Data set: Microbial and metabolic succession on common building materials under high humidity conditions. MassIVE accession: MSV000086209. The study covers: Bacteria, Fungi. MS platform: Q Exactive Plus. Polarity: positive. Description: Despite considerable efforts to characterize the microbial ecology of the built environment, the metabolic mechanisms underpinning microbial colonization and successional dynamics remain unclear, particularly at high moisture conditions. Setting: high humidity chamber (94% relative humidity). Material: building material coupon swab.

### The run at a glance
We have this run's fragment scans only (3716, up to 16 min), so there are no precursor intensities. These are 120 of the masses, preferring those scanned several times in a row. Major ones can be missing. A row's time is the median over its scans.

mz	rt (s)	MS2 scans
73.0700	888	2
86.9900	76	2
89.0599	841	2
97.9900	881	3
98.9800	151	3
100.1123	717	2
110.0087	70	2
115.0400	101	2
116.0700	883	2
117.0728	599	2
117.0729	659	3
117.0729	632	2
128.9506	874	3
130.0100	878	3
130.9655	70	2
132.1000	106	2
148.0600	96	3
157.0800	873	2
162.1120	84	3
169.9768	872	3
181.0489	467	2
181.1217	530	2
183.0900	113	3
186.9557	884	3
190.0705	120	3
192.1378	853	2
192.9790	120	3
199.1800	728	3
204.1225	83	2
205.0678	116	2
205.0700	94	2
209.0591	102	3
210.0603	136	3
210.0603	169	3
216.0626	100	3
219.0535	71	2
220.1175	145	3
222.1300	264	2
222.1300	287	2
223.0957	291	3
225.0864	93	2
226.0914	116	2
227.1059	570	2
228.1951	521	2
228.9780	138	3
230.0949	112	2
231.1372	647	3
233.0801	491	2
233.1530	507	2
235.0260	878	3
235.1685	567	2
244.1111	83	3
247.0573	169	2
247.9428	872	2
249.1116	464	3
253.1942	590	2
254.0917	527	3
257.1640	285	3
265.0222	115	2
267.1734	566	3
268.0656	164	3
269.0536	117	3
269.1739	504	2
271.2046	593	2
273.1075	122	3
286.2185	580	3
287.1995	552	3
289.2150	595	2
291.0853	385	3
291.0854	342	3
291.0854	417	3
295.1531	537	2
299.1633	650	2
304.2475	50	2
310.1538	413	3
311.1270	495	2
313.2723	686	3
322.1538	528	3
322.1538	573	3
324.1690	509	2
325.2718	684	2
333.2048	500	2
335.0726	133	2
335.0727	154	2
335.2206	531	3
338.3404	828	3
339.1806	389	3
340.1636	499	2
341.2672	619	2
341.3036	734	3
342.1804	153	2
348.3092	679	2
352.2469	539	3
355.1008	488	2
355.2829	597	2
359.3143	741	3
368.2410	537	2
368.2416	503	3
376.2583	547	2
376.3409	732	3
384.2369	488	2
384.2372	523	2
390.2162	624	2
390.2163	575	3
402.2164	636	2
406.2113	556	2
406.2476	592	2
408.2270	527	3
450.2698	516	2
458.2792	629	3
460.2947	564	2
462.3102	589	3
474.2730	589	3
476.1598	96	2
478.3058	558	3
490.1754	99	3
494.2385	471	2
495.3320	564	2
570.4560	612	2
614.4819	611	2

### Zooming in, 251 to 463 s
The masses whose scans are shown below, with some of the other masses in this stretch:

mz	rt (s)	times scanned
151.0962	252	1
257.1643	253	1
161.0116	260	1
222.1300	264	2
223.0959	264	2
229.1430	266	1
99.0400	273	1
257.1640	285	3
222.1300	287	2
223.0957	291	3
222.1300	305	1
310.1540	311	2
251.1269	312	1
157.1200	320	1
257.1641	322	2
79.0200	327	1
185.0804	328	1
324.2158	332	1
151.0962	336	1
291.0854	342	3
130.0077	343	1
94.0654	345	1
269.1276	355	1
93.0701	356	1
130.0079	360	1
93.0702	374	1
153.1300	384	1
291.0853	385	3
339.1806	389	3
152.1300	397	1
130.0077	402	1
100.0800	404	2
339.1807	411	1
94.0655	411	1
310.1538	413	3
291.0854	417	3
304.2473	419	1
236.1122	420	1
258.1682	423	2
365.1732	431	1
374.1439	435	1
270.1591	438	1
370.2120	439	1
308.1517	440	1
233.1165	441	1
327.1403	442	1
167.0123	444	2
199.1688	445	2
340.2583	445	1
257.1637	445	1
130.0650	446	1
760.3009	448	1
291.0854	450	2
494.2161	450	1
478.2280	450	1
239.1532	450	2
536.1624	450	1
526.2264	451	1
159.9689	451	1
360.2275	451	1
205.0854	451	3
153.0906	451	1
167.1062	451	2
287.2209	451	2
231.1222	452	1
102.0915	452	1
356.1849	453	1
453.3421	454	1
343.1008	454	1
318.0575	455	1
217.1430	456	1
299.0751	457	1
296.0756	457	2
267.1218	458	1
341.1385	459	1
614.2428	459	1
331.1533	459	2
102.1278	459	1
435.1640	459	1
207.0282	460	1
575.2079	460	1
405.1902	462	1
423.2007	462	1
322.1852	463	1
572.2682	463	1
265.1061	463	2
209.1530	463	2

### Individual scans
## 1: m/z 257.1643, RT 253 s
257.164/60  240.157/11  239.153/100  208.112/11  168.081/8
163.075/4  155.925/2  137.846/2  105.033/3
[M+H]+ of C16H20N2O; best candidate, uncertain: Chanoclavine-I, CNC1Cc2c[nH]c3cccc(c23)C1C=C(C)CO. Likely class: Ergoline and derivatives.
Fragment ions:
168.081: C12H10N+ (loss of C4H11NO)
208.112: C15H14N+
239.153: C16H19N2+ (loss of H2O)
257.164: C16H21N2O+ precursor
Candidates for C16H20N2O [M+H]+, with the chance of each:
Chanoclavine-I, CNC1Cc2c[nH]c3cccc(c23)C1C=C(C)CO, p=0.52
CN1CC(C)(O)CC2c3cccc4[nH]cc(c34)CC21, p=0.22
Fumigaclavine B, CC1CN(C)C2Cc3c[nH]c4cccc(c34)C2C1O, p=0.12
something else, p=0.14

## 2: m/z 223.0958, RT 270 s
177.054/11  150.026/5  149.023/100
Ion C12H15O4+, likely [M+H]+ of C12H14O4; structure open.
Fragment ions:
149.023: C8H5O3+ (loss of C4H10O)
177.054: C10H9O3+ (loss of C2H6O)
Candidates for C12H14O4 [M+H]+, with the chance of each:
Diethyl phthalate, CCOC(=O)c1ccccc1C(=O)OCC, p=0.48
Monobutyl phthalate, CCCCOC(=O)c1ccccc1C(=O)O, p=0.13
something else, p=0.39

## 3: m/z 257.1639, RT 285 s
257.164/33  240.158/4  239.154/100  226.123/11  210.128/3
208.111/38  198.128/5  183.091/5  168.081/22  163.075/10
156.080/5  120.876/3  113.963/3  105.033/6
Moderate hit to Chanoclavine-I, CNC1Cc2c[nH]c3cccc(c23)C1C=C(C)CO; C16H20N2O as [M+H]+. The formula is firmer than the structure. Class: Alkaloids and derivatives > Ergoline and derivatives.
Fragment ions:
156.080: C11H10N+
168.081: C12H10N+ (loss of C4H11NO)
183.091: C12H11N2+ (loss of C4H10O)
198.128: C14H16N+ (loss of C2H5NO)
208.111: C15H14N+
226.123: C15H16NO+ (loss of CH5N)
239.154: C16H19N2+ (loss of H2O)
257.164: C16H21N2O+ precursor

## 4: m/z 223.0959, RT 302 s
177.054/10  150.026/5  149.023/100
Ion C12H15O4+, likely [M+H]+ of C12H14O4; structure open.
Fragment ions:
149.023: C8H5O3+ (loss of C4H10O)
177.054: C10H9O3+ (loss of C2H6O)
Candidates for C12H14O4 [M+H]+, with the chance of each:
Diethyl phthalate, CCOC(=O)c1ccccc1C(=O)OCC, p=0.48
Monobutyl phthalate, CCCCOC(=O)c1ccccc1C(=O)O, p=0.13
something else, p=0.39

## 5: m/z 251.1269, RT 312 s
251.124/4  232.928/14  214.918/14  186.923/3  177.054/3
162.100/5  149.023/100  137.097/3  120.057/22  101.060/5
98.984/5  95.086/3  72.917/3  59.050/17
Ion C14H19O4+, likely [M+H]+ of C14H18O4; structure open. Likely class: Benzene and substituted derivatives.
Fragment ions:
59.050: C3H7O+
101.060: C5H9O2+
120.057: C8H8O+•
149.023: C8H5O3+
Candidates for C14H18O4 [M+H]+, with the chance of each:
Dipropyl phthalate, CCCOC(=O)c1ccccc1C(=O)OCCC, p=0.14
2-O-butyl 1-O-ethyl benzene-1,2-dicarboxylate, CCCCOC(=O)c1ccccc1C(=O)OCC, p=0.07
Diisopropyl phthalate, CC(C)OC(=O)c1ccccc1C(=O)OC(C)C, p=0.04
something else, p=0.75

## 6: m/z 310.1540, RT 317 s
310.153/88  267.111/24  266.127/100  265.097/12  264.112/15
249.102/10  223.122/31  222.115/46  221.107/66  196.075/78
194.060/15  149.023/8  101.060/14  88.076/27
Composition C18H20N3O2+; not identified further.
Fragment ions:
88.076: C4H10NO+
101.060: C5H9O2+
194.060: C13H8NO+
196.075: C13H10NO+
221.107: C15H13N2+ (loss of C3H7NO2)
222.115: C15H14N2+•
223.122: C15H15N2+ (loss of C3H5NO2)
249.102: C16H13N2O+ (loss of C2H7NO)
264.112: C16H14N3O+ (loss of C2H6O)
265.097: C16H13N2O2+ (loss of C2H7N)
310.153: C18H20N3O2+ precursor

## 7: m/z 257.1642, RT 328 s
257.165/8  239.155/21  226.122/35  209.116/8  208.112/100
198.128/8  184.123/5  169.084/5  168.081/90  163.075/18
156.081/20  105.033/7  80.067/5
C16H20N2O, [M+H]+: Chanoclavine-I or an isomer (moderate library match). CNC1Cc2c[nH]c3cccc(c23)C1C=C(C)CO. Class: Alkaloids and derivatives / Ergoline and derivatives.
Fragment ions:
156.081: C11H10N+
168.081: C12H10N+ (loss of C4H11NO)
198.128: C14H16N+ (loss of C2H5NO)
208.112: C15H14N+
226.122: C15H16NO+ (loss of CH5N)
239.155: C16H19N2+ (loss of H2O)
257.165: C16H21N2O+ precursor

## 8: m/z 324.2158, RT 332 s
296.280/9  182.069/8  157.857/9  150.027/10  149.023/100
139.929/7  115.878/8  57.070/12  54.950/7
Ion C18H30NO4+, likely [M+NH4]+ of C18H26O4; structure open. Likely class: Benzene and substituted derivatives. A better scan would help confirm this.
Fragment ions:
57.070: C4H9+
149.023: C8H5O3+

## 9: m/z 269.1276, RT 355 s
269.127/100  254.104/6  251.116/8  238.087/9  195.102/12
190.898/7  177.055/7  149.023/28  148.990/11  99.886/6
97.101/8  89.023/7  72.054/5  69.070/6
Composition C16H17N2O2+; not identified further. A better scan would help confirm this.

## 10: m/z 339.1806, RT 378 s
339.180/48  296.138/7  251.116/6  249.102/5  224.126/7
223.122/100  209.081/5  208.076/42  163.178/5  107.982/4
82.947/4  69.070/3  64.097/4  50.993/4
Ion C19H23N4O2+, likely [M+H]+ of C19H22N4O2; structure open. Likely class: Ergoline and derivatives.
Fragment ions:
208.076: C14H10NO+
223.122: C15H15N2+
249.102: C16H13N2O+ (loss of C3H10N2O)
296.138: C17H18N3O2+ (loss of C2H5N)
339.180: C19H23N4O2+ precursor
Candidates for C19H22N4O2 [M+H]+, with the chance of each:
CN1CC(C(=O)NC2NCCO2)C=C2c3cccc4[nH]cc(c34)CC21, p=0.24
CN(CC(N)=O)C(=O)C1C=C2c3cccc4[nH]cc(c34)CC2N(C)C1 (in silico), p=0.05
CC(NC(=O)C1C=C2c3cccc4[nH]cc(c34)CC2N(C)C1)C(N)=O (in silico), p=0.04
something else, p=0.67

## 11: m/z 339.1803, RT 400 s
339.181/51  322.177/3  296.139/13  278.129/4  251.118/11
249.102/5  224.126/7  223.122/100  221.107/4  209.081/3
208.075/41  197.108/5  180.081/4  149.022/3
Ion C19H23N4O2+, likely [M+H]+ of C19H22N4O2; structure open. Likely class: Ergoline and derivatives.
Fragment ions:
197.108: C13H13N2+
208.075: C14H10NO+
223.122: C15H15N2+
249.102: C16H13N2O+ (loss of C3H10N2O)
251.118: C16H15N2O+ (loss of C3H8N2O)
296.139: C17H18N3O2+ (loss of C2H5N)
339.181: C19H23N4O2+ precursor
Candidates for C19H22N4O2 [M+H]+, with the chance of each:
CN1CC(C(=O)NC2NCCO2)C=C2c3cccc4[nH]cc(c34)CC21, p=0.24
CN(CC(N)=O)C(=O)C1C=C2c3cccc4[nH]cc(c34)CC2N(C)C1 (in silico), p=0.05
CC(NC(=O)C1C=C2c3cccc4[nH]cc(c34)CC2N(C)C1)C(N)=O (in silico), p=0.04
something else, p=0.67

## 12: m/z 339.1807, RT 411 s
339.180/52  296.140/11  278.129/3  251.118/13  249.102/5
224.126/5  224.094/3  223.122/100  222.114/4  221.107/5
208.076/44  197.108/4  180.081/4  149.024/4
Ion C19H23N4O2+, likely [M+H]+ of C19H22N4O2; structure open. Likely class: Ergoline and derivatives.
Fragment ions:
197.108: C13H13N2+
208.076: C14H10NO+
221.107: C15H13N2+
223.122: C15H15N2+
249.102: C16H13N2O+ (loss of C3H10N2O)
251.118: C16H15N2O+ (loss of C3H8N2O)
296.140: C17H18N3O2+ (loss of C2H5N)
339.180: C19H23N4O2+ precursor
Candidates for C19H22N4O2 [M+H]+, with the chance of each:
CN1CC(C(=O)NC2NCCO2)C=C2c3cccc4[nH]cc(c34)CC21, p=0.24
CN(CC(N)=O)C(=O)C1C=C2c3cccc4[nH]cc(c34)CC2N(C)C1 (in silico), p=0.05
CC(NC(=O)C1C=C2c3cccc4[nH]cc(c34)CC2N(C)C1)C(N)=O (in silico), p=0.04
something else, p=0.67

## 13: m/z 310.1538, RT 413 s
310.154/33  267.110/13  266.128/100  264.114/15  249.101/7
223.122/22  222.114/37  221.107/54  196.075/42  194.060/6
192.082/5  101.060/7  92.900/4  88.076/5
Composition C18H20N3O2+; not identified further.
Fragment ions:
88.076: C4H10NO+
101.060: C5H9O2+
194.060: C13H8NO+
196.075: C13H10NO+
221.107: C15H13N2+ (loss of C3H7NO2)
222.114: C15H14N2+•
223.122: C15H15N2+ (loss of C3H5NO2)
249.101: C16H13N2O+ (loss of C2H7NO)
264.114: C16H14N3O+ (loss of C2H6O)
266.128: C16H16N3O+ (loss of C2H4O)
310.154: C18H20N3O2+ precursor

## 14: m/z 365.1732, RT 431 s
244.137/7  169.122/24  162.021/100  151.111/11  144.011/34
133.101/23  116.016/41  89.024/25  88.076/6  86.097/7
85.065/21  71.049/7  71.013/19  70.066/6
Ion formula probably C15H29N2O6S+.
Fragment ions:
70.066: C4H8N+
71.013: C3H3O2+
71.049: C4H7O+
85.065: C5H9O+
86.097: C5H12N+
88.076: C4H10NO+
89.024: C3H5O3+
116.016: C4H6NOS+
133.101: C10H13+
144.011: C5H6NO2S+
151.111: C10H15O+
169.122: C10H17O2+
244.137: C12H22NO2S+

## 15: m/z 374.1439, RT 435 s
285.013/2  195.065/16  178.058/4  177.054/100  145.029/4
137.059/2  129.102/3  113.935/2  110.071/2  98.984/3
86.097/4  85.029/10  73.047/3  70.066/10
Ion C16H24NO9+, likely [M+NH4]+ of C16H20O9; structure open. Likely class: Organooxygen compounds.
Fragment ions:
85.029: C4H5O2+
145.029: C9H5O2+
177.054: C10H9O3+
195.065: C10H11O4+
Candidates for C16H20O9 [M+NH4]+, with the chance of each:
COc1cc(C=CC(=O)O)ccc1OC1OC(CO)C(O)C(O)C1O, p=0.45
Feruloyl Hexoside, COc1cc(C=CC(=O)OC2OC(CO)C(O)C(O)C2O)ccc1O, p=0.12
COc1ccc(C=CC(=O)O)cc1OC1OC(CO)C(O)C(O)C1O, p=0.04
something else, p=0.39

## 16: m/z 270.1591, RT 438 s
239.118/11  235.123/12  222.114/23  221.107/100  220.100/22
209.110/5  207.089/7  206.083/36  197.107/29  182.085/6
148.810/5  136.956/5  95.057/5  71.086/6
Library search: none. No formula scored well. Neutral losses: CH5N to 239.118, H2O + NH3 to 235.123. Low-mass fragments fit 71.086 C5H11+.

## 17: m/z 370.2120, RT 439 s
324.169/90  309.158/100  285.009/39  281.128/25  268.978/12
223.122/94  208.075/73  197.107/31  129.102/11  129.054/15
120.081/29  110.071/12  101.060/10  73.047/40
Ion C21H28N3O3+, likely [M+H]+ of C21H27N3O3; structure open. Likely class: Ergoline and derivatives.
Fragment ions:
101.060: C5H9O2+
110.071: C5H8N3+
120.081: C8H10N+
129.054: C6H9O3+
129.102: C6H13N2O+
197.107: C13H13N2+
208.075: C14H10NO+
223.122: C15H15N2+
281.128: C17H17N2O2+ (loss of C4H11NO)
324.169: C19H22N3O2+ (loss of C2H6O)

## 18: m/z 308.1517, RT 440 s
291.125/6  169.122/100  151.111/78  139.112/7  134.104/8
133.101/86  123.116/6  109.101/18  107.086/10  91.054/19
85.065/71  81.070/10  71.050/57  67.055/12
Composition C13H26NO5S+; not identified further. Likely class: Carboxylic acids and derivatives.
Fragment ions:
67.055: C5H7+
71.050: C4H7O+
81.070: C6H9+
85.065: C5H9O+
91.054: C7H7+
107.086: C8H11+
109.101: C8H13+
123.116: C9H15+
133.101: C10H13+
139.112: C9H15O+
151.111: C10H15O+
169.122: C10H17O2+
291.125: C13H23O5S+ (loss of NH3)

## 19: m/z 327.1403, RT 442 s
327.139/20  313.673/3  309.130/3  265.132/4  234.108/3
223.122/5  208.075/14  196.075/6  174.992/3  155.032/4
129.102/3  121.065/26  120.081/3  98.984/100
Ion formula probably C14H24NaO7+. Another ion of the same compound would help confirm this.
Fragment ions:
121.065: C8H9O+
327.139: C14H24NaO7+ precursor

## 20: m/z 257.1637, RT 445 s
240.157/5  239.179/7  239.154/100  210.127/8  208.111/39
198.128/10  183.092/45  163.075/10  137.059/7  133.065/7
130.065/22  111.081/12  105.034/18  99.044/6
Ion C16H21N2O+, likely [M+H]+ of C16H20N2O; structure open.
Fragment ions:
105.034: C7H5O+
111.081: C7H11O+
130.065: C9H8N+
133.065: C9H9O+
183.092: C12H11N2+ (loss of C4H10O)
198.128: C14H16N+ (loss of C2H5NO)
208.111: C15H14N+
210.127: C15H16N+ (loss of CH5NO)
239.154: C16H19N2+ (loss of H2O)

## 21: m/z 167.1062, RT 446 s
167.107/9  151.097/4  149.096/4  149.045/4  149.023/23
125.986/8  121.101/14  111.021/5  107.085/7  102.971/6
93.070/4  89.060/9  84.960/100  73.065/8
Ion C10H15O2+, likely [M+H]+ of C10H14O2; structure open. Some main peaks are unassigned, so the spectrum may be mixed.

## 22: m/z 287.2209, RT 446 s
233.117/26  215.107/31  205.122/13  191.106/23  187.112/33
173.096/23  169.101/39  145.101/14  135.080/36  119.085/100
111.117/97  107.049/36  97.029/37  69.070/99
[M+H]+ of C16H30O4; best candidate, uncertain: 2,2,4-Trimethyl-1,3-pentadienol diisobutyrate, CC(C)C(=O)OCC(C)(C)C(OC(=O)C(C)C)C(C)C. Likely class: Carboxylic acids and derivatives.
Fragment ions:
69.070: C5H9+
97.029: C5H5O2+
107.049: C7H7O+
111.117: C8H15+
119.085: C9H11+
135.080: C9H11O+
145.101: C11H13+
Candidates for C16H30O4 [M+H]+, with the chance of each:
2,2,4-Trimethyl-1,3-pentadienol diisobutyrate, CC(C)C(=O)OCC(C)(C)C(OC(=O)C(C)C)C(C)C, p=0.58
2,4,4-trimethylpentane-1,3-diyl bis(2-methylpropanoate), CC(C)C(=O)OCC(C)C(OC(=O)C(C)C)C(C)(C)C, p=0.04
something else, p=0.38

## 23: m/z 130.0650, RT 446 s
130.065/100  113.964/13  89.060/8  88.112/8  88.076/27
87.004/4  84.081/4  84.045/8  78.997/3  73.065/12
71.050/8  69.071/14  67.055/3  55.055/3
Ion formula probably C9H8N+. Possibly formed in the source.

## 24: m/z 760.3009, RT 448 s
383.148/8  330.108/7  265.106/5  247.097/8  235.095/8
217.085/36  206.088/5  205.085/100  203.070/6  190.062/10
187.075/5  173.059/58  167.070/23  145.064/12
Eleutheroside E, C34H46O18, [M+NH4]+, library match (level 2). SMILES COc1cc(C2OCC3C(c4cc(OC)c(OC5OC(CO)C(O)C(O)C5O)c(OC)c4)OCC23)cc(OC)c1OC1OC(CO)C(O)C(O)C1O Stereochemistry is not determined. Class: Lignans, neolignans and related compounds > Lignan glycosides.
Fragment ions:
167.070: C9H11O3+
173.059: C11H9O2+
190.062: C11H10O3+•
203.070: C12H11O3+
205.085: C12H13O3+
217.085: C13H13O3+
235.095: C13H15O4+
247.097: C14H15O4+
265.106: C14H17O5+
383.148: C22H23O6+

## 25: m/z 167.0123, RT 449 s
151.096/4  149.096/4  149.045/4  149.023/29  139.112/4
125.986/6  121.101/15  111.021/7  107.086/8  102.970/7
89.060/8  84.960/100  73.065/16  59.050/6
Likely inorganic or metal-containing ion. A better scan would help confirm this.

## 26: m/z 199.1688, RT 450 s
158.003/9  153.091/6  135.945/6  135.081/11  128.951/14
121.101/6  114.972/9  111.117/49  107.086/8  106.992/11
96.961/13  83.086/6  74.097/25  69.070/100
Ion C12H23O2+, likely [M+H]+ of C12H22O2; structure open.
Fragment ions:
69.070: C5H9+
83.086: C6H11+
107.086: C8H11+
111.117: C8H15+ (loss of C4H8O2)
121.101: C9H13+

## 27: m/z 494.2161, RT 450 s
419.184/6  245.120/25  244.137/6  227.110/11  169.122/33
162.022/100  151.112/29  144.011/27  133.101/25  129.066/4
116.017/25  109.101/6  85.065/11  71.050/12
Ion C20H36N3O9S+, likely [M+H]+ of C20H35N3O9S; structure open. Likely class: Carboxylic acids and derivatives.
Fragment ions:
71.050: C4H7O+
85.065: C5H9O+
109.101: C8H13+
116.017: C4H6NOS+
129.066: C5H9N2O2+
133.101: C10H13+
144.011: C5H6NO2S+
151.112: C10H15O+
162.022: C5H8NO3S+
169.122: C10H17O2+
227.110: C12H19O2S+
244.137: C12H22NO2S+
245.120: C12H21O3S+
419.184: C18H31N2O7S+ (loss of C2H5NO2)
Candidates for C20H35N3O9S [M+H]+, with the chance of each:
NC(CCC(=O)NC(CSC(CCCCCCCO)CC(=O)O)C(=O)NCC(=O)O)C(=O)O (in silico), p=0.18
something else, p=0.82

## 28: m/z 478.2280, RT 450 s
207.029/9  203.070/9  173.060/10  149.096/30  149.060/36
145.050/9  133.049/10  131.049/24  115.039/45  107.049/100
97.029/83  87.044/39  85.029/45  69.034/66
Level 2: C21H32O11 | [M+NH4]+ | CC(CCc1ccc(O)cc1)OC1OC(COC2OCC(O)(CO)C2O)C(O)C(O)C1O Regioisomers cannot be ruled out by MS2. Belongs to Lipids and lipid-like molecules > Fatty Acyls.
Fragment ions:
69.034: C4H5O+
85.029: C4H5O2+
87.044: C4H7O2+
97.029: C5H5O2+
107.049: C7H7O+
115.039: C5H7O3+
131.049: C9H7O+
133.049: C5H9O4+
145.050: C6H9O4+
149.060: C9H9O2+
149.096: C10H13O+
173.060: C11H9O2+
203.070: C12H11O3+

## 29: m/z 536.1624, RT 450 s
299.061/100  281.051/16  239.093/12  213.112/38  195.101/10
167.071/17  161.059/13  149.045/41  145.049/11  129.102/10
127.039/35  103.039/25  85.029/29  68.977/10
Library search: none. No formula scored well. Low-mass fragments fit 127.039 C6H7O3+, 103.039 C4H7O3+, 85.029 C4H5O2+.

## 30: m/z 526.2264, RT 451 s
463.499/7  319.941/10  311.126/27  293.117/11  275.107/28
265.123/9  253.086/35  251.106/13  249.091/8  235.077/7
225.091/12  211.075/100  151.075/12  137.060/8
Ion C25H36NO11+, likely [M+NH4]+ of C25H32O11; structure open. Likely class: Diarylheptanoids.
Fragment ions:
137.060: C8H9O2+
151.075: C9H11O2+
211.075: C14H11O2+
225.091: C15H13O2+
249.091: C17H13O2+
251.106: C17H15O2+
253.086: C16H13O3+
265.123: C18H17O2+
275.107: C19H15O2+

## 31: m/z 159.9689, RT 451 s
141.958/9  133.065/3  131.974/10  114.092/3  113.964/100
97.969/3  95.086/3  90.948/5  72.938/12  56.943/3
Likely inorganic or metal-containing ion.

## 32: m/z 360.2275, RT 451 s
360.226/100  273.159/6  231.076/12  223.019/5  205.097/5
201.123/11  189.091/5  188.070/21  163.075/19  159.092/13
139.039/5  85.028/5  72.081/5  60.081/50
Ion formula probably C20H30N3O3+. Likely class: Carboxylic acids and derivatives. A better scan would help confirm this.
Fragment ions:
60.081: C3H10N+
72.081: C4H10N+
85.028: C4H5O2+
139.039: C7H7O3+
159.092: C10H11N2+
163.075: C10H11O2+
188.070: C11H10NO2+
189.091: C12H13O2+
201.123: C9H17N2O3+
205.097: C11H13N2O2+
231.076: C12H11N2O3+
273.159: C16H21N2O2+ (loss of C4H9NO)
360.226: C20H30N3O3+ precursor

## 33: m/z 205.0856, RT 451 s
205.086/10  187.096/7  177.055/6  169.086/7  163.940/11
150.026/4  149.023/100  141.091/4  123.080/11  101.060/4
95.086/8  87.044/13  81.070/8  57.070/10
[M+H-H2O]+ of C12H14O4; best candidate, uncertain: Monobutyl phthalate, CCCCOC(=O)c1ccccc1C(=O)O.
Fragment ions:
57.070: C4H9+
81.070: C6H9+
87.044: C4H7O2+
123.080: C8H11O+ (loss of C4H2O2)
149.023: C8H5O3+ (loss of C4H8)
177.055: C10H9O3+ (loss of C2H4)
205.086: C12H13O3+ precursor
Candidates for C12H14O4 [M+H-H2O]+, with the chance of each:
Monobutyl phthalate, CCCCOC(=O)c1ccccc1C(=O)O, p=0.62
something else, p=0.38

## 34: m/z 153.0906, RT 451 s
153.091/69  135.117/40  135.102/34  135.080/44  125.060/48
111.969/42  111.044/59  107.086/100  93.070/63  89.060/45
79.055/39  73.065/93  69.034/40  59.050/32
Composition C9H13O2+; not identified further.
Fragment ions:
59.050: C3H7O+ (loss of C6H6O)
69.034: C4H5O+ (loss of C5H8O)
73.065: C4H9O+ (loss of C5H4O)
79.055: C6H7+ (loss of C3H6O2)
93.070: C7H9+ (loss of C2H4O2)
107.086: C8H11+ (loss of CH2O2)
111.044: C6H7O2+ (loss of C3H6)
125.060: C7H9O2+ (loss of C2H4)
135.080: C9H11O+ (loss of H2O)
153.091: C9H13O2+ precursor

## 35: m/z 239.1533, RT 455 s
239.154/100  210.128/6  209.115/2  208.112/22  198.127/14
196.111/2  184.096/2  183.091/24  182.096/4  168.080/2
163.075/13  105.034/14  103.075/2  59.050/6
Ion formula probably C16H19N2+.
Fragment ions:
168.080: C12H10N+ (loss of C4H9N)
182.096: C13H12N+ (loss of C3H7N)
183.091: C12H11N2+ (loss of C4H8)
196.111: C14H14N+ (loss of C2H5N)
198.127: C14H16N+ (loss of C2H3N)
208.112: C15H14N+ (loss of CH5N)
210.128: C15H16N+ (loss of CH3N)
239.154: C16H19N2+ precursor

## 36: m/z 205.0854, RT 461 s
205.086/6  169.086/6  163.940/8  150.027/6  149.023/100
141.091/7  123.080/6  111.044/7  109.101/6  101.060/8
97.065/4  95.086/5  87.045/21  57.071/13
[M+H-H2O]+ of C12H14O4; best candidate, uncertain: Monobutyl phthalate, CCCCOC(=O)c1ccccc1C(=O)O.
Fragment ions:
57.071: C4H9+
87.045: C4H7O2+
101.060: C5H9O2+
111.044: C6H7O2+ (loss of C6H6O)
123.080: C8H11O+ (loss of C4H2O2)
149.023: C8H5O3+ (loss of C4H8)
205.086: C12H13O3+ precursor
Candidates for C12H14O4 [M+H-H2O]+, with the chance of each:
Monobutyl phthalate, CCCCOC(=O)c1ccccc1C(=O)O, p=0.63
something else, p=0.37

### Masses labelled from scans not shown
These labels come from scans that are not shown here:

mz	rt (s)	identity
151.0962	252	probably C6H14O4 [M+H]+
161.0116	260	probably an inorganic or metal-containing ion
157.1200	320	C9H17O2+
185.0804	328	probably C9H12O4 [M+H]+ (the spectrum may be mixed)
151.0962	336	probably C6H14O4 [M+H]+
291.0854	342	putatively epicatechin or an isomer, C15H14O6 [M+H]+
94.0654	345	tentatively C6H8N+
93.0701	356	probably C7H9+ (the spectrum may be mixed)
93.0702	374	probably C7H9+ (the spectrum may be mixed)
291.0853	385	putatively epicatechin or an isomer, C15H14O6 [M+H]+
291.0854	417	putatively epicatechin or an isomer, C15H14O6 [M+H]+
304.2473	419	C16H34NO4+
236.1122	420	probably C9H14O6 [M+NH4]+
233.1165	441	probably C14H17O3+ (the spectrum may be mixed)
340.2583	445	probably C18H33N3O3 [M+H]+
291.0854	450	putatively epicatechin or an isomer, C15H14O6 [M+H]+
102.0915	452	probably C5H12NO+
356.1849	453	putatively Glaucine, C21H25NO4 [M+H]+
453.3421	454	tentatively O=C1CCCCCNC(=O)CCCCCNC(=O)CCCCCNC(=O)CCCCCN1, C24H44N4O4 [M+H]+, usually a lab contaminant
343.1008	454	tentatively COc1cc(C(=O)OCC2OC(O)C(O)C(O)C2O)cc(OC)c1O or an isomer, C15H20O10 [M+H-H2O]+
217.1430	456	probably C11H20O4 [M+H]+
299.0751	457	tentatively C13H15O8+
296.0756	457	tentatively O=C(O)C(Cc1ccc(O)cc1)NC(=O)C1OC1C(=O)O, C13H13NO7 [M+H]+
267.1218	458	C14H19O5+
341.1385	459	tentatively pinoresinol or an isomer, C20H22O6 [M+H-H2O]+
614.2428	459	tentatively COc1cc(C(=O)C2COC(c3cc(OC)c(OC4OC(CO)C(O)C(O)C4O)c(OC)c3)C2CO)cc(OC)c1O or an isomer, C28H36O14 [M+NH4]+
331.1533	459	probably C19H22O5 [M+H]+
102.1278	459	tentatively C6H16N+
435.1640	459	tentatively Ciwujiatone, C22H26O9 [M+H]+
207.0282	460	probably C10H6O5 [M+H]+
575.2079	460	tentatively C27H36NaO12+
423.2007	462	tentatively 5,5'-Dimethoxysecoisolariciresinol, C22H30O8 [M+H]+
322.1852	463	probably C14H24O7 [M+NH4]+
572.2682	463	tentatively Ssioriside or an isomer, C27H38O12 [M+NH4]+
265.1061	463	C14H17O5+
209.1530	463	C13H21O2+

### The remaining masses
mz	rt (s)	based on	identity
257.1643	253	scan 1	tentatively Chanoclavine-I, C16H20N2O [M+H]+
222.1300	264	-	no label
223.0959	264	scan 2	probably C12H14O4 [M+H]+
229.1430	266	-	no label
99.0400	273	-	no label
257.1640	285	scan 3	tentatively Chanoclavine-I or an isomer, C16H20N2O [M+H]+
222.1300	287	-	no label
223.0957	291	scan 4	probably C12H14O4 [M+H]+
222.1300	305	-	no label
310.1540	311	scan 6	C18H20N3O2+
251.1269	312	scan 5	probably C14H18O4 [M+H]+
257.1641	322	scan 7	tentatively Chanoclavine-I or an isomer, C16H20N2O [M+H]+
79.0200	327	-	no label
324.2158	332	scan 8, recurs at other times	probably C18H26O4 [M+NH4]+ (perhaps background, or a peak's tail)
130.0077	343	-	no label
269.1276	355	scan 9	probably C16H17N2O2+
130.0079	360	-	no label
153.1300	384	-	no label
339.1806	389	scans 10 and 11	probably C19H22N4O2 [M+H]+
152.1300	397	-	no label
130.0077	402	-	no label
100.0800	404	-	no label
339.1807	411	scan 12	probably C19H22N4O2 [M+H]+
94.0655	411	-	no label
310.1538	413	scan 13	C18H20N3O2+
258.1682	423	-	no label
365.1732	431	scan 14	tentatively C15H29N2O6S+
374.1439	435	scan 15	probably C16H20O9 [M+NH4]+
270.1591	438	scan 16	no label
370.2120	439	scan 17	probably C21H27N3O3 [M+H]+
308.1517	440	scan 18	C13H26NO5S+
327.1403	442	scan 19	tentatively C14H24NaO7+
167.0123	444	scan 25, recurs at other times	probably an inorganic or metal-containing ion (perhaps background, or a peak's tail)
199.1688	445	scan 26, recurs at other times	probably C12H22O2 [M+H]+ (perhaps background, or a peak's tail)
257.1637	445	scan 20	probably C16H20N2O [M+H]+
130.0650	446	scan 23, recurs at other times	tentatively C9H8N+ (perhaps background, or a peak's tail)
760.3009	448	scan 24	putatively Eleutheroside E or an isomer, C34H46O18 [M+NH4]+
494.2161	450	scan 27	probably C20H35N3O9S [M+H]+
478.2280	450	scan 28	putatively CC(CCc1ccc(O)cc1)OC1OC(COC2OCC(O)(CO)C2O)C(O)C(O)C1O or an isomer, C21H32O11 [M+NH4]+
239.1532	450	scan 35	tentatively C16H19N2+
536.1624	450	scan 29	no label
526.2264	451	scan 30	probably C25H32O11 [M+NH4]+
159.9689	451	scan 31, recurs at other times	probably an inorganic or metal-containing ion (perhaps background, or a peak's tail)
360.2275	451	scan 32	tentatively C20H30N3O3+
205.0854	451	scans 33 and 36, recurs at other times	tentatively Monobutyl phthalate, C12H14O4 [M+H-H2O]+, usually a lab contaminant (perhaps background, or a peak's tail)
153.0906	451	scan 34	C9H13O2+
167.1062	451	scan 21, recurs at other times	probably C10H14O2 [M+H]+ (the spectrum may be mixed) (perhaps background, or a peak's tail)
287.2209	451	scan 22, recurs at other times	tentatively 2,2,4-Trimethyl-1,3-pentadienol diisobutyrate, C16H30O4 [M+H]+, usually a lab contaminant (perhaps background, or a peak's tail)
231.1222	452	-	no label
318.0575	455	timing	probably [M+Na]+ of the molecule that gives 296.0756 (tentatively O=C(O)C(Cc1ccc(O)cc1)NC(=O)C1OC1C(=O)O)
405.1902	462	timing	probably [M+H-H2O]+ of the molecule that gives 423.2007 (tentatively 5,5'-Dimethoxysecoisolariciresinol)

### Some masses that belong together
- At 457 s, 2 masses probably come from one molecule, tentatively O=C(O)C(Cc1ccc(O)cc1)NC(=O)C1OC1C(=O)O (C13H13NO7): 296.0756 [M+H]+ and 318.0575 [M+Na]+.
- At 462 s, 2 masses probably come from one molecule, tentatively 5,5'-Dimethoxysecoisolariciresinol (C22H30O8): 423.2007 [M+H]+ and 405.1902 [M+H-H2O]+.